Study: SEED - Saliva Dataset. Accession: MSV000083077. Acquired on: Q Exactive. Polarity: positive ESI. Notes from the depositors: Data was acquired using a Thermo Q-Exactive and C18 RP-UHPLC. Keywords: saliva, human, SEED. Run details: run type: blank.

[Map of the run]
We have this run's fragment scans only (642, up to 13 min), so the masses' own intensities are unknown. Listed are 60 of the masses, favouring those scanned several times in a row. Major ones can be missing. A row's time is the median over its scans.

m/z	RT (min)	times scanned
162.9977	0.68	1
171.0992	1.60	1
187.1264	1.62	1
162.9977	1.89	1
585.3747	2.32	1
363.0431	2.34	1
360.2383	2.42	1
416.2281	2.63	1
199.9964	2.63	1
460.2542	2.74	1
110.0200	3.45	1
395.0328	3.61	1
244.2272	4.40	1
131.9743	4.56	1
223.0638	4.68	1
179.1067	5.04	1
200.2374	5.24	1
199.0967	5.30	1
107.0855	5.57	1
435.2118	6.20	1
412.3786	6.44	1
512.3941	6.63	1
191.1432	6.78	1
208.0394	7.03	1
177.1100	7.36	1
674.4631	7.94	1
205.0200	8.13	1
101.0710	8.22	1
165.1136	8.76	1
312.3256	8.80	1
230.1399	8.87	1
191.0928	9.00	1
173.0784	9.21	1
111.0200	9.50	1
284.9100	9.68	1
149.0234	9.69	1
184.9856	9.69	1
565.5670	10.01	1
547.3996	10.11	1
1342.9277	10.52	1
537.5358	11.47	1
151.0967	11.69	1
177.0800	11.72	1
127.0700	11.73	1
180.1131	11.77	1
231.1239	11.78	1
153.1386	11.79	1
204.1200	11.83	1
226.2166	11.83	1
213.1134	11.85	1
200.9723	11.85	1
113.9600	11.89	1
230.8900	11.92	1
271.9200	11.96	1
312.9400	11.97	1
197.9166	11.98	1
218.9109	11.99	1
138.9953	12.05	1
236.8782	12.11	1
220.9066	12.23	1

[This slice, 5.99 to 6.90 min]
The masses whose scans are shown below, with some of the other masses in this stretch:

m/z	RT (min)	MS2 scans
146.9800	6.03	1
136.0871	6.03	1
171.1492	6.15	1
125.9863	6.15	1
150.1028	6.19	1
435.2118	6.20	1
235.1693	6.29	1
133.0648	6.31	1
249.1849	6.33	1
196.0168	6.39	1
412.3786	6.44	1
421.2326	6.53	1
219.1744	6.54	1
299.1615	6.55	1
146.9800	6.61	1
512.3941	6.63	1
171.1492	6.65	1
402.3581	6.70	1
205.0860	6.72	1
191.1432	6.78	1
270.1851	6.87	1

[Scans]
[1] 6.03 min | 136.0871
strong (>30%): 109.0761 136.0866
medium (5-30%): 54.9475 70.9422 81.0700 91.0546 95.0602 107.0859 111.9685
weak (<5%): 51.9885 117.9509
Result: Ion formula C7H10N3+; adduct and structure open.
Annotated peaks:
  m/z 136.0866 C7H10N3+ (precursor)
  m/z 109.0761 C6H9N2+ (loss of HCN)
  m/z 95.0602 C5H7N2+ (loss of C2H3N)
  m/z 81.0700 C6H9+ (loss of CHN3)

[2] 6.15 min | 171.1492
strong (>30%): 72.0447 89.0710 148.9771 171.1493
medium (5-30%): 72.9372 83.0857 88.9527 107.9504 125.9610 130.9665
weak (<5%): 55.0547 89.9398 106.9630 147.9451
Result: Ion formula C9H19N2O+; adduct and structure open.
Annotated peaks:
  m/z 171.1493 C9H19N2O+ (precursor)
  m/z 89.0710 C3H9N2O+ (loss of C6H10)
  m/z 83.0857 C6H11+ (loss of C3H8N2O)
  m/z 72.0447 C3H6NO+ (loss of C6H13N)
  m/z 55.0547 C4H7+
Candidates for C9H18N2O [M+H]+, with the chance of each:
  0.37 3-Cyclohexyl-1,1-dimethylurea, CN(C)C(=O)NC1CCCCC1
  0.63 something else

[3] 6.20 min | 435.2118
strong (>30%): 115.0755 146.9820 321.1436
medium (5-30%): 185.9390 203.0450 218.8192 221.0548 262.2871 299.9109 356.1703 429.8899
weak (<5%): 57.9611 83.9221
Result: Likely formula C18H37O8P ([M+Na]+, ion C18H37NaO8P+).
Annotated peaks:
  m/z 321.1436 C12H27NaO6P+
  m/z 221.0548 C6H15NaO5P+
  m/z 203.0450 C6H13NaO4P+
  m/z 146.9820 C2H5NaO4P+
  m/z 115.0755 C6H11O2+
Candidates for C18H37O8P [M+Na]+, with the chance of each:
  0.11 bis(2-butoxyethyl) 2-(4-oxobutoxy)ethyl phosphate, CCCCOCCOP(=O)(OCCOCCCC)OCCOCCCC=O
  0.08 CCCCOCCOP(=O)(OCCOCCCC)OCCOC(=O)CCC (in silico)
  0.03 CCCCOCCOP(=O)(OCCOCCCC)OCCOC(=O)C(C)C (in silico)
  0.78 something else

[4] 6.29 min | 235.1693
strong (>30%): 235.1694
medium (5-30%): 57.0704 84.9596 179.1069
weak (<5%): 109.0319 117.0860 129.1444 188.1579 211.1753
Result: Likely formula C15H22O2 ([M+H]+, ion C15H23O2+).
Annotated peaks:
  m/z 235.1694 C15H23O2+ (precursor)
  m/z 179.1069 C11H15O2+ (loss of C4H8)
  m/z 57.0704 C4H9+
Candidates for C15H22O2 [M+H]+, with the chance of each:
  0.12 3,5-Di-tert-butylsalicylaldehyde, CC(C)(C)c1cc(C=O)c(O)c(C(C)(C)C)c1
  0.06 3,5-Ditert-butyl-4-hydroxybenzaldehyde, CC(C)(C)c1cc(C=O)cc(C(C)(C)C)c1O
  0.82 something else

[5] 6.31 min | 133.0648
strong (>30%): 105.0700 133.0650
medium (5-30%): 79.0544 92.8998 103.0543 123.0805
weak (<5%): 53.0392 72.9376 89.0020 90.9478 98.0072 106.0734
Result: Ion formula C9H9O+; adduct and structure open.
Annotated peaks:
  m/z 133.0650 C9H9O+ (precursor)
  m/z 105.0700 C8H9+ (loss of CO)
  m/z 103.0543 C8H7+ (loss of CH2O)
  m/z 79.0544 C6H7+ (loss of C3H2O)
  m/z 53.0392 C4H5+ (loss of C5H4O)

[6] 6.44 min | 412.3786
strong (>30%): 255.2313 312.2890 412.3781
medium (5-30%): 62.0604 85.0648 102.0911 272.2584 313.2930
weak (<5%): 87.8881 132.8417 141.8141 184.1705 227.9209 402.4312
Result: Likely formula C25H49NO3 ([M+H]+, ion C25H50NO3+).
Annotated peaks:
  m/z 412.3781 C25H50NO3+ (precursor)
  m/z 312.2890 C19H38NO2+
  m/z 272.2584 C16H34NO2+
  m/z 255.2313 C16H31O2+
  m/z 102.0911 C5H12NO+
  m/z 85.0648 C5H9O+
  m/z 62.0604 C2H8NO+
Candidates for C25H49NO3 [M+H]+, with the chance of each:
  0.18 CCCCCCCCCCCCCC(=O)OCCN1C(C)(C)CC(O)CC1(C)C (in silico)
  0.82 something else

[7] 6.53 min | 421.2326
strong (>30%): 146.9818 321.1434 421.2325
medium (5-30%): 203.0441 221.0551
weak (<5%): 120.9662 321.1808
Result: Likely formula C18H39O7P ([M+Na]+, ion C18H39NaO7P+).
Annotated peaks:
  m/z 421.2325 C18H39NaO7P+ (precursor)
  m/z 321.1434 C12H27NaO6P+
  m/z 221.0551 C6H15NaO5P+
  m/z 203.0441 C6H13NaO4P+
  m/z 146.9818 C2H5NaO4P+
Candidates for C18H39O7P [M+Na]+, with the chance of each:
  0.17 Tri(butoxyethyl)phosphate, CCCCOCCOP(=O)(OCCOCCCC)OCCOCCCC
  0.83 something else

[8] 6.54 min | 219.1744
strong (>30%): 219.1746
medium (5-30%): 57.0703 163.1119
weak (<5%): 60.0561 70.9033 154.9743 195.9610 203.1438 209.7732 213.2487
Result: Likely formula C15H22O ([M+H]+, ion C15H23O+).
Annotated peaks:
  m/z 219.1746 C15H23O+ (precursor)
  m/z 203.1438 C14H19O+ (loss of CH4)
  m/z 163.1119 C11H15O+ (loss of C4H8)
  m/z 57.0703 C4H9+
Candidates, with the chance of each:
  0.35 3,5-Di-tert-butylbenzaldehyde, CC(C)(C)c1cc(C=O)cc(C(C)(C)C)c1 as [M+H]+
  0.08 3,5-Di-tert-butyl-4-hydroxybenzyl alcohol, CC(C)(C)c1cc(CO)cc(C(C)(C)C)c1O as [M+H-H2O]+
  0.57 something else

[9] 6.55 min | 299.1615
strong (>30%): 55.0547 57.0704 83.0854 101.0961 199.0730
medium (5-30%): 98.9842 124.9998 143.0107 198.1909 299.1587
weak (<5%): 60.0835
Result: Level 2: Bis(2-butoxyethyl) hydrogen phosphate | C12H27O6P | [M+H]+ | CCCCOCCOP(=O)(O)OCCOCCCC.
Annotated peaks:
  m/z 299.1587 C12H28O6P+ (precursor)
  m/z 199.0730 C6H16O5P+ (piece *OP(=O)(O)OCCOCCCC)
  m/z 143.0107 C2H8O5P+
  m/z 101.0961 C6H13O+ (piece *CCOCCCC)
  m/z 98.9842 H4O4P+
  m/z 83.0854 C6H11+
  m/z 57.0704 C4H9+ (piece *CCCC)
  m/z 55.0547 C4H7+

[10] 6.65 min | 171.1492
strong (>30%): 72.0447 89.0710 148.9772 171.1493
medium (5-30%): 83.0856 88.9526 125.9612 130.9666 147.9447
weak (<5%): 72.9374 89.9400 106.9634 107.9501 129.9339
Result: Likely formula C9H18N2O ([M+H]+, ion C9H19N2O+).
Annotated peaks:
  m/z 171.1493 C9H19N2O+ (precursor)
  m/z 89.0710 C3H9N2O+ (loss of C6H10)
  m/z 83.0856 C6H11+ (loss of C3H8N2O)
  m/z 72.0447 C3H6NO+ (loss of C6H13N)
Candidates for C9H18N2O [M+H]+, with the chance of each:
  0.46 3-Cyclohexyl-1,1-dimethylurea, CN(C)C(=O)NC1CCCCC1
  0.54 something else

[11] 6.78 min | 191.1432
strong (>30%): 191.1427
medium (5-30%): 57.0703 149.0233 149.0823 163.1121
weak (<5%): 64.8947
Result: Ion formula C13H19O+; adduct and structure open.
Annotated peaks:
  m/z 191.1427 C13H19O+ (precursor)
  m/z 163.1121 C11H15O+ (loss of C2H4)
  m/z 57.0703 C4H9+

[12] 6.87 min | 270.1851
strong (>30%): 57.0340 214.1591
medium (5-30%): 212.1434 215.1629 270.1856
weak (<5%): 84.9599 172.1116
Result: Likely formula C18H23NO ([M+H]+, ion C18H24NO+).
Annotated peaks:
  m/z 270.1856 C18H24NO+ (precursor)
  m/z 214.1591 C15H20N+ (loss of C3H4O)
  m/z 212.1434 C15H18N+ (loss of C3H6O)
  m/z 172.1116 C12H14N+ (loss of C6H10O)
  m/z 57.0340 C3H5O+

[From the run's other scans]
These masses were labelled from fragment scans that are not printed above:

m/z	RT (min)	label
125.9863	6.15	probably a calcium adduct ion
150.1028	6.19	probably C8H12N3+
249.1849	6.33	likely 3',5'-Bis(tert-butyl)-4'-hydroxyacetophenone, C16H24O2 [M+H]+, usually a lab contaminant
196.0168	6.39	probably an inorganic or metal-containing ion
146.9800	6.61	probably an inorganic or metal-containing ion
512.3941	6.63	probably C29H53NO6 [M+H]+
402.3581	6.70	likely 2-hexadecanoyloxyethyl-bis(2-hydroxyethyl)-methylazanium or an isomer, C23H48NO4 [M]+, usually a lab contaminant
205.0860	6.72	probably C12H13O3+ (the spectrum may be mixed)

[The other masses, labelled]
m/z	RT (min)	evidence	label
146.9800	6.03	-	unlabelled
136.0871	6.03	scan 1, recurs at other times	C7H10N3+ (perhaps background, or a peak's tail)
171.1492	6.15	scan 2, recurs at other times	C9H19N2O+ (perhaps background, or a peak's tail)
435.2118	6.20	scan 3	probably C18H37O8P [M+Na]+
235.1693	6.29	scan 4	probably C15H22O2 [M+H]+
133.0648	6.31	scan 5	C9H9O+
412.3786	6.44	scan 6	probably C25H49NO3 [M+H]+
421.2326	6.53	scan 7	probably C18H39O7P [M+Na]+
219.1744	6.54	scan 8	probably C15H22O [M+H]+
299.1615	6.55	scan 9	putatively Bis(2-butoxyethyl) hydrogen phosphate, C12H27O6P [M+H]+, usually a lab contaminant
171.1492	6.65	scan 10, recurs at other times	probably C9H18N2O [M+H]+ (perhaps background, or a peak's tail)
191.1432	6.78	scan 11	C13H19O+
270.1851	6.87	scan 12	probably C18H23NO [M+H]+